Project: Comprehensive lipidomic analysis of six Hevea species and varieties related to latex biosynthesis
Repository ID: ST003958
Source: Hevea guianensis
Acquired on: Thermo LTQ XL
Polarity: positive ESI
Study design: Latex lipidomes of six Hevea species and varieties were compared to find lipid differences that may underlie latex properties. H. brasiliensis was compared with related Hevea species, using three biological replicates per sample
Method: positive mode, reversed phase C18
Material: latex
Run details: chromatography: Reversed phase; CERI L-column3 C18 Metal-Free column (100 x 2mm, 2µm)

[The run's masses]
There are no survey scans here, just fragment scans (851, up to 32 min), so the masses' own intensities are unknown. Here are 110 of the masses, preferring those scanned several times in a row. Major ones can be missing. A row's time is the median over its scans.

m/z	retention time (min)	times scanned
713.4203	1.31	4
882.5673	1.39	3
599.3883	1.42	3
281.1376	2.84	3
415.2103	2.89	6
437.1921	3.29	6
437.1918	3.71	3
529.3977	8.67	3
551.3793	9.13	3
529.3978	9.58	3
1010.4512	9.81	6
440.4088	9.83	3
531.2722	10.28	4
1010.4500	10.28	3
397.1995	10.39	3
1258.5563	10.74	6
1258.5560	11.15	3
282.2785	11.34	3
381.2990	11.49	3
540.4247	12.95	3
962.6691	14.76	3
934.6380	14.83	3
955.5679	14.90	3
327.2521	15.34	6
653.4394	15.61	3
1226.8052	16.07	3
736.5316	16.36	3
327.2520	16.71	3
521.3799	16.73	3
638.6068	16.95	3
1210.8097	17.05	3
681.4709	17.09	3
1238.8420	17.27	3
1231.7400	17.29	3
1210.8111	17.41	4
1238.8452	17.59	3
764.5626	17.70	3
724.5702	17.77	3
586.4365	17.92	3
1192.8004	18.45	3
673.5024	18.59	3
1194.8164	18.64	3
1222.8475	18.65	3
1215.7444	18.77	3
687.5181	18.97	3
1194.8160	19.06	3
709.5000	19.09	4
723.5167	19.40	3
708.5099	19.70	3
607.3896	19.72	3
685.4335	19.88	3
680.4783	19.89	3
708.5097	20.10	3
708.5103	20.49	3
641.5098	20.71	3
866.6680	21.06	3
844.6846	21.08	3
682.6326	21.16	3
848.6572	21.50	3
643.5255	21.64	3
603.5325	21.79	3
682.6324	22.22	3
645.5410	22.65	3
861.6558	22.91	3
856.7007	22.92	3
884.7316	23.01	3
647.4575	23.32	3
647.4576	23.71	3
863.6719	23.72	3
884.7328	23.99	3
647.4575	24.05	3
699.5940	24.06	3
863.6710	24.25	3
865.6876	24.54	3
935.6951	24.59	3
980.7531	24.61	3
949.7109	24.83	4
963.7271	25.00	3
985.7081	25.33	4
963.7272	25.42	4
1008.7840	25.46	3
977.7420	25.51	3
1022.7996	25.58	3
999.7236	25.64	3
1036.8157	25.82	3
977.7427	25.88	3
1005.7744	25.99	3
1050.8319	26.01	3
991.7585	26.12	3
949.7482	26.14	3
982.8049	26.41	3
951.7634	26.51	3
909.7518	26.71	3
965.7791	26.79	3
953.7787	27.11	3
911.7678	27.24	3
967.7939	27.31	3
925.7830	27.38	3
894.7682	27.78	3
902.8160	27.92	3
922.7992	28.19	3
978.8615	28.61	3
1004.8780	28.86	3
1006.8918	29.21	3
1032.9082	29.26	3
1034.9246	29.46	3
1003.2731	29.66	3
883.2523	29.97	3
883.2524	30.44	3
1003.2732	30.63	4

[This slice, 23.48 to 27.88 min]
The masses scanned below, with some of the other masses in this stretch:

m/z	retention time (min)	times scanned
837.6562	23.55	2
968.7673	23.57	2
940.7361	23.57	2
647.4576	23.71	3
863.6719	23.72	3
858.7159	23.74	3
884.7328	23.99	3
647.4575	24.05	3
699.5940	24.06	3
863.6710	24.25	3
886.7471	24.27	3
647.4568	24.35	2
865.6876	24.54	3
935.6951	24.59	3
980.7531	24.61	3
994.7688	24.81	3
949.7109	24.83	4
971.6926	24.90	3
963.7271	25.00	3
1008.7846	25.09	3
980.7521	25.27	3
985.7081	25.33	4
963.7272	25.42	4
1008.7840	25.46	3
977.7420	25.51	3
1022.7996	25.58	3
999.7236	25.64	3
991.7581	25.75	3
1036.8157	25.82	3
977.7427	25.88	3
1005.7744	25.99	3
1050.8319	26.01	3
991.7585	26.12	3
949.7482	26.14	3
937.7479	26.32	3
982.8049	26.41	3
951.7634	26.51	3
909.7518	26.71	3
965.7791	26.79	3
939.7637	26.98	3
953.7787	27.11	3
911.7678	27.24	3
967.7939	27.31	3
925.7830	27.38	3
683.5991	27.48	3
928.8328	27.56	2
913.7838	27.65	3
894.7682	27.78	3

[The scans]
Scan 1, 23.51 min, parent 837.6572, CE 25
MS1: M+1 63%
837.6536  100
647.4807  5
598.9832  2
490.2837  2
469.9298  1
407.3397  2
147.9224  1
Best ion formula, uncertain: C51H90NaO7+. Another ion of the same compound would help confirm this.

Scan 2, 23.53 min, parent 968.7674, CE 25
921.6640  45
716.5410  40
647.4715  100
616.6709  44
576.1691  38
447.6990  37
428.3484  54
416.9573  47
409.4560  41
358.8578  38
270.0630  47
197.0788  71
Best ion formula, uncertain: C63H102NO6+. Some main peaks are unassigned, so the spectrum may be mixed.

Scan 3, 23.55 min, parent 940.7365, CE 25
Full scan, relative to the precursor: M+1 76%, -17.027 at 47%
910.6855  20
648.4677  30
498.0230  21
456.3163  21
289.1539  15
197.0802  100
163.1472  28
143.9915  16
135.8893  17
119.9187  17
Best ion formula, uncertain: C61H98NO6+.
Peak assignments:
910.6855 = C59H92NO6+ (C2H6 lost)
197.0802 = C10H13O4+
163.1472 = C12H19+

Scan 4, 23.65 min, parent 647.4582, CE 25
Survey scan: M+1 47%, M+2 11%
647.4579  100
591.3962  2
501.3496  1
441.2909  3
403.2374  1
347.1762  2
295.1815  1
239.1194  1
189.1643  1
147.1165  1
Likely formula C42H63O3P ([M+H]+, ion C42H64O3P+).

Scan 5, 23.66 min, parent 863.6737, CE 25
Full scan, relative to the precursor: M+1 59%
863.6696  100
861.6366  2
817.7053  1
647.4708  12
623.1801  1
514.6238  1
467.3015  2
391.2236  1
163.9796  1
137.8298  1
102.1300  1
Ion formula C53H92NaO7+; adduct and structure open. Another ion of the same compound would help confirm this.

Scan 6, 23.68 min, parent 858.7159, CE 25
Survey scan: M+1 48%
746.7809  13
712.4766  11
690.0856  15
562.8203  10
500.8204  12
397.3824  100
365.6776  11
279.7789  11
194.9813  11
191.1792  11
Best ion formula, uncertain: C53H96NO7+.

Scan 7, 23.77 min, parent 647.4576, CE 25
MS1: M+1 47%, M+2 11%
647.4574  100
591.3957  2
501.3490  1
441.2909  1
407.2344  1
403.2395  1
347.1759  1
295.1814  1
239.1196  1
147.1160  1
Likely formula C42H63O3P ([M+H]+, ion C42H64O3P+).

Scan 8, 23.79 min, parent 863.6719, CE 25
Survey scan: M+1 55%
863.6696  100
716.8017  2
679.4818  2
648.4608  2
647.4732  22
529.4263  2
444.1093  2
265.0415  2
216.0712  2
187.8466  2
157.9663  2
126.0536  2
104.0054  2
Ion formula C53H92NaO7+; adduct and structure open. Another ion of the same compound would help confirm this.

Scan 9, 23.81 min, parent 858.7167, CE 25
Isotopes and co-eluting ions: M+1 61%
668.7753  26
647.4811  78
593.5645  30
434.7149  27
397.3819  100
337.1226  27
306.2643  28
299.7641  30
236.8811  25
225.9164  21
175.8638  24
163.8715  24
[M+NH4]+ of C53H92O7; a weak lead is Sitoindoside II, CCCCCCCCC=CCCCCCCCC(=O)OCC1OC(OC2CCC3(C)C(=CCC4C3CCC3(C)C(C(C)CCC(CC)C(C)C)CCC43)C2)C(O)C(O)C1O or something close to it.

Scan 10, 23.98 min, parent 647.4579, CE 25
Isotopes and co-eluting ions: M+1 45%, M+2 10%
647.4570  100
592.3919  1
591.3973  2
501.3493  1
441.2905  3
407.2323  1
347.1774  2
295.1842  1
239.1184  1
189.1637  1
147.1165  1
Likely formula C42H63O3P ([M+H]+, ion C42H64O3P+). Likely class: Benzene and substituted derivatives.
Peak assignments:
647.4570 = C42H64O3P+ precursor
347.1774 = C27H23+
189.1637 = C14H21+
147.1165 = C11H15+

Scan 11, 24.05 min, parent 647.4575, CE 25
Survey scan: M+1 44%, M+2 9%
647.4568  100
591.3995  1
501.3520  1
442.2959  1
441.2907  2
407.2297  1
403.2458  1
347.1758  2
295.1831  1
Ion formula C42H64O3P+; adduct and structure open. A better scan would help confirm this.

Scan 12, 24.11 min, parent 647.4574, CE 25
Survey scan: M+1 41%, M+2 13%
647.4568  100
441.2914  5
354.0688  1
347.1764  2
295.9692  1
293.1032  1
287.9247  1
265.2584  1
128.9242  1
Best ion formula, uncertain: C42H64O3P+.

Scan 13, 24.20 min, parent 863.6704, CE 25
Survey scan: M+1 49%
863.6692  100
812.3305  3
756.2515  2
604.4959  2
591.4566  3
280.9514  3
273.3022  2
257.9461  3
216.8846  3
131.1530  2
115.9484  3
Best ion formula, uncertain: C53H92NaO7+. Another ion of the same compound would help confirm this.

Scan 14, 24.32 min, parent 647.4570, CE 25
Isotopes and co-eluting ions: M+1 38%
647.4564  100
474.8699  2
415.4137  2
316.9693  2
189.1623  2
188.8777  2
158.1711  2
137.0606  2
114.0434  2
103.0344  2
Ion formula C42H64O3P+; adduct and structure open. A better scan would help confirm this.

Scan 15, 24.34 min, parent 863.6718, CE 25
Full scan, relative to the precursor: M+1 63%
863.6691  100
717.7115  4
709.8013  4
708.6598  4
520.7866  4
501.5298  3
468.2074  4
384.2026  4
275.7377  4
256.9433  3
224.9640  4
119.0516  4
Best ion formula, uncertain: C53H92NaO7+. Another ion of the same compound would help confirm this.

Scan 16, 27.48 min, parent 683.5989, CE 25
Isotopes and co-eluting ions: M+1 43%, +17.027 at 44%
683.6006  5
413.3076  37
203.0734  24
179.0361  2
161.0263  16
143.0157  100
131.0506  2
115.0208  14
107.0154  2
[M+H]+ of C42H82O4S; a weak lead is octadecyl 3-(3-octadecoxy-3-oxopropyl)sulfanylpropanoate, CCCCCCCCCCCCCCCCCCOC(=O)CCSCCC(=O)OCCCCCCCCCCCCCCCCCC or something close to it.
Peak assignments:
683.6006 = C42H83O4S+ precursor
203.0734 = C9H15O3S+
161.0263 = C6H9O3S+
143.0157 = C6H7O2S+
115.0208 = C5H7OS+

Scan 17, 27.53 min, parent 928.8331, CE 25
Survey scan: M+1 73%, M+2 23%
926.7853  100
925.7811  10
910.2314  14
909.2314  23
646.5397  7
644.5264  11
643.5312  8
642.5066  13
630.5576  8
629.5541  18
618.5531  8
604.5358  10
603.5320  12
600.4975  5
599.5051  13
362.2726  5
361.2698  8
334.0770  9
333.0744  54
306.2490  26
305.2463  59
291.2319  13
Best ion formula, uncertain: C59H110NO6+. A better scan would help confirm this.

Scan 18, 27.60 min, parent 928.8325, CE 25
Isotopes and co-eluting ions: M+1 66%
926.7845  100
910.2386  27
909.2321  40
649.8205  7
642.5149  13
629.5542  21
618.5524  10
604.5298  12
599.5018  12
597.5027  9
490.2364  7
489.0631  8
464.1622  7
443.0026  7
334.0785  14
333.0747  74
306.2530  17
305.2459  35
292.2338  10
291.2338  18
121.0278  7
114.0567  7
Best ion formula, uncertain: C59H110NO6+. A better scan would help confirm this.

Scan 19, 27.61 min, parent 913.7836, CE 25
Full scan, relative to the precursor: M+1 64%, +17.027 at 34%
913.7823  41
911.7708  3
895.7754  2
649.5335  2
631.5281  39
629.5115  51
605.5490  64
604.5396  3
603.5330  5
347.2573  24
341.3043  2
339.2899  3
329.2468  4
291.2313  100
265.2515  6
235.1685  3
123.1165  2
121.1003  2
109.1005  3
Likely formula C58H104O7 ([M+H]+, ion C58H105O7+).
Peak assignments:
913.7823 = C58H105O7+ precursor
631.5281 = C40H71O5+
629.5115 = C40H69O5+
605.5490 = C39H73O4+
603.5330 = C39H71O4+
347.2573 = C22H35O3+
291.2313 = C19H31O2+
265.2515 = C18H33O+
Structure candidates for C58H104O7 [M+H]+, most likely first:
CCCCCCCCC=CCCCCCCCC(=O)OC(COC(=O)CCCCCCCCCCCCCCCCC)COC(=O)CCCCCCCCc1oc(CCCCC)cc1C (in silico), p=15%
something else, p=85%

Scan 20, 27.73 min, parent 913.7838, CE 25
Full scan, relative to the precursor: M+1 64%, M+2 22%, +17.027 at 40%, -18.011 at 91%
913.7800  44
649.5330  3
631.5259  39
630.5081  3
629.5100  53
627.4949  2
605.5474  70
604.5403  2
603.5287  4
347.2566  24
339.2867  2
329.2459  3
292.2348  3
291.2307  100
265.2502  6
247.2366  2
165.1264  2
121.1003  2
Likely formula C58H104O7 ([M+H]+, ion C58H105O7+).
Peak assignments:
913.7800 = C58H105O7+ precursor
631.5259 = C40H71O5+
629.5100 = C40H69O5+
605.5474 = C39H73O4+
347.2566 = C22H35O3+
291.2307 = C19H31O2+
Structure candidates for C58H104O7 [M+H]+, most likely first:
CCCCCCCCC=CCCCCCCCC(=O)OC(COC(=O)CCCCCCCCCCCCCCCCC)COC(=O)CCCCCCCCc1oc(CCCCC)cc1C (in silico), p=15%
something else, p=85%

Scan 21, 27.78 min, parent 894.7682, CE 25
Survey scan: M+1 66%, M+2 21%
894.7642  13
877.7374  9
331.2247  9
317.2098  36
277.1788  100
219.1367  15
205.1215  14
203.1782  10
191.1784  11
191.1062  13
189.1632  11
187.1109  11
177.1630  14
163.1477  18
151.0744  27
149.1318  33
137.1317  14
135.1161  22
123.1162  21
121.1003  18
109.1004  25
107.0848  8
No confident match or formula.

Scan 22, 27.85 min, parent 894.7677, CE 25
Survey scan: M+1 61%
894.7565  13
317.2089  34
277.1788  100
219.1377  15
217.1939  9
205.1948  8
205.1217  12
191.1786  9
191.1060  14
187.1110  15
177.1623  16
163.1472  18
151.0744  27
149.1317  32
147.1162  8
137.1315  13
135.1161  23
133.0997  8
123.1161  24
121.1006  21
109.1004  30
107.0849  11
Not annotated.

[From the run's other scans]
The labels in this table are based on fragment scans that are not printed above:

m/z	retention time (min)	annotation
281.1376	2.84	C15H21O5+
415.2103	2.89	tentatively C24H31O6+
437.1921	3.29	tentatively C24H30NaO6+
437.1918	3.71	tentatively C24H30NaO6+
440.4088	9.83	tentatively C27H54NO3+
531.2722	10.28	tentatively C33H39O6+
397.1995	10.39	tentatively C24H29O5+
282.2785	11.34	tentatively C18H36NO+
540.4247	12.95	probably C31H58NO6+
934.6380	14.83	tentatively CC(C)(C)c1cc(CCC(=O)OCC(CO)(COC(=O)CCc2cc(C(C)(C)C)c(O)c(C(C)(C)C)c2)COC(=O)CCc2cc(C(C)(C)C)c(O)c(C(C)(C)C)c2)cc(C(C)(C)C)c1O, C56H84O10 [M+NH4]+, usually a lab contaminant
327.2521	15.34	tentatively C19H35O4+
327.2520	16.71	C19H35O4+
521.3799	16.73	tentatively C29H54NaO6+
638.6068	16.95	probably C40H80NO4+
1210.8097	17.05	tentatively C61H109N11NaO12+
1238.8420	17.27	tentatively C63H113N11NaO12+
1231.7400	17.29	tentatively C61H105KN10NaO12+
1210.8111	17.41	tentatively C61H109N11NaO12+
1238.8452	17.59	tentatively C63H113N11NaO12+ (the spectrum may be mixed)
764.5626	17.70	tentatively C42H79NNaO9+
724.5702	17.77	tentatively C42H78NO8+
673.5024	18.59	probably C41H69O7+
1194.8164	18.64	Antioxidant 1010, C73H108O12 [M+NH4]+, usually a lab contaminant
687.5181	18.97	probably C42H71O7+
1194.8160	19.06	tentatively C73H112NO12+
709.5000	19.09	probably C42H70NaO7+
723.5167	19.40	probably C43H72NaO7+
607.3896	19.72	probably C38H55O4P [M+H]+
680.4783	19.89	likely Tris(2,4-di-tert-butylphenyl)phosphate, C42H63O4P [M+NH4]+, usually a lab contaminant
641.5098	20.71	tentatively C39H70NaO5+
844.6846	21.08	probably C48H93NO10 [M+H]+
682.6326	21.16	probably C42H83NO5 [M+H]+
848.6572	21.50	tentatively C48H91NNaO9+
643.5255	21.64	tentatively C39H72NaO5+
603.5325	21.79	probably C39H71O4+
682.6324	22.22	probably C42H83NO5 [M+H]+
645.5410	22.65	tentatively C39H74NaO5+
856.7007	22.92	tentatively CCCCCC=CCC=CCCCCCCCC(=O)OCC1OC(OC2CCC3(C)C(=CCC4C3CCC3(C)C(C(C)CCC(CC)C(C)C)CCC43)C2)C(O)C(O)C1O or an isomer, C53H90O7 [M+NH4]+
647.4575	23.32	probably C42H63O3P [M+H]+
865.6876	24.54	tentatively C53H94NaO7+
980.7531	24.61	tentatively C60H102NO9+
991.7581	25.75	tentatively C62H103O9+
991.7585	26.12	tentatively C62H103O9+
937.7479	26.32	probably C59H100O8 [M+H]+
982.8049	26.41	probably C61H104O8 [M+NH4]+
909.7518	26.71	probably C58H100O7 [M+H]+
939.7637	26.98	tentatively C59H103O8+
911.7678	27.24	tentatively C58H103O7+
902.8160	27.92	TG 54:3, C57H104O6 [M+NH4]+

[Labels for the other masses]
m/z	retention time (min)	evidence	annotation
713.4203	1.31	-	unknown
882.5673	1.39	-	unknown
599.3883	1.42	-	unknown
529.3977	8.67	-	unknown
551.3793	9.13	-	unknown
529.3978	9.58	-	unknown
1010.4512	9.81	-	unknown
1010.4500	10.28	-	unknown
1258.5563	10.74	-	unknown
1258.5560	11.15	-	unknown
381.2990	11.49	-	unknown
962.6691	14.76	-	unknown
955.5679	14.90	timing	probably [M+K]+ of the molecule that gives 934.6380 (C56H84O10), usually a lab contaminant
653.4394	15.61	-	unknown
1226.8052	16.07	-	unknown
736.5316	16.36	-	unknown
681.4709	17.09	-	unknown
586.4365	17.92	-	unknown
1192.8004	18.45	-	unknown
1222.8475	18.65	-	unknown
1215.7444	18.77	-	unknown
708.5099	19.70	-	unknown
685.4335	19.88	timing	probably [M+Na]+ of the molecule that gives 680.4783 (likely Tris(2,4-di-tert-butylphenyl)phosphate), usually a lab contaminant
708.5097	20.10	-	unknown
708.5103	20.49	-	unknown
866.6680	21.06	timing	probably [M+Na]+ of the molecule that gives 844.6846 (C48H93NO10)
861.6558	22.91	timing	probably [M+Na]+ of the molecule that gives 856.7007 (C53H90O7)
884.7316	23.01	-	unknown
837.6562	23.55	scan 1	tentatively C51H90NaO7+
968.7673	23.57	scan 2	tentatively C63H102NO6+ (the spectrum may be mixed)
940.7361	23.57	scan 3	tentatively C61H98NO6+
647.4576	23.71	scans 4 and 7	probably C42H63O3P [M+H]+
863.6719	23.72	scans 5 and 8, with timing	probably [M+Na]+ of the molecule that gives 858.7159 (tentatively Sitoindoside II or an isomer)
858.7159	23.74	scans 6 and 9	tentatively Sitoindoside II or an isomer, C53H92O7 [M+NH4]+
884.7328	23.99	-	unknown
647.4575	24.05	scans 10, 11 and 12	probably C42H63O3P [M+H]+
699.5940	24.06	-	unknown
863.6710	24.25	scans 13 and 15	tentatively C53H92NaO7+
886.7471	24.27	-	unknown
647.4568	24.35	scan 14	probably C42H64O3P+
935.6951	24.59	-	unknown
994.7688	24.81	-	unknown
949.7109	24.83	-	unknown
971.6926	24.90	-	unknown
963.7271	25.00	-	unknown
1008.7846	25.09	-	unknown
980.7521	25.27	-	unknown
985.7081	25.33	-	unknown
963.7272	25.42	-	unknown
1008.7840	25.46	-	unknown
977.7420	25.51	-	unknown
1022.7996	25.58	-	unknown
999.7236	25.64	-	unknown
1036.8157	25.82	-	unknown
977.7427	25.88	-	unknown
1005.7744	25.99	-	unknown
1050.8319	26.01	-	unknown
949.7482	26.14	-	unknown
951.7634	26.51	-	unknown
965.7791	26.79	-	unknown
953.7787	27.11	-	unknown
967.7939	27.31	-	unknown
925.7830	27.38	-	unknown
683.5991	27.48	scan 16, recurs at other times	tentatively octadecyl 3-(3-octadecoxy-3-oxopropyl)sulfanylpropanoate or an isomer, C42H82O4S [M+H]+, usually a lab contaminant (perhaps background, or a peak's tail)
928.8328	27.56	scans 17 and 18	tentatively C59H110NO6+
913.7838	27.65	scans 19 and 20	probably C58H104O7 [M+H]+
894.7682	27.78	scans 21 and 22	unknown
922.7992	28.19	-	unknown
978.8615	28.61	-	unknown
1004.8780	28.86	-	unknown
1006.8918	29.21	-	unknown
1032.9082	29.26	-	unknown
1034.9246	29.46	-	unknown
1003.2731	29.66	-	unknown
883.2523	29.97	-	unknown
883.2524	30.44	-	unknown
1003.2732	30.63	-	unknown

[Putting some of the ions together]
- At 14.83 min, 2 masses probably come from one molecule, tentatively CC(C)(C)c1cc(CCC(=O)OCC(CO)(COC(=O)CCc2cc(C(C)(C)C)c(O)c(C(C)(C)C)c2)COC(=O)CCc2cc(C(C)(C)C)c(O)c(C(C)(C)C)c2)cc(C(C)(C)C)c1O (C56H84O10), usually a lab contaminant: 934.6380 [M+NH4]+ and 955.5679 [M+K]+.
- At 19.89 min, 2 masses probably come from one molecule, likely Tris(2,4-di-tert-butylphenyl)phosphate (C42H63O4P), usually a lab contaminant: 680.4783 [M+NH4]+ and 685.4335 [M+Na]+.
- At 21.08 min, 2 masses probably come from one molecule, C48H93NO10: 844.6846 [M+H]+ and 866.6680 [M+Na]+.
- At 22.92 min, 2 masses probably come from one molecule, tentatively CCCCCC=CCC=CCCCCCCCC(=O)OCC1OC(OC2CCC3(C)C(=CCC4C3CCC3(C)C(C(C)CCC(CC)C(C)C)CCC43)C2)C(O)C(O)C1O or an isomer (C53H90O7): 856.7007 [M+NH4]+ and 861.6558 [M+Na]+.
- At 23.74 min, 2 masses probably come from one molecule, tentatively Sitoindoside II or an isomer (C53H92O7): 858.7159 [M+NH4]+ and 863.6719 [M+Na]+.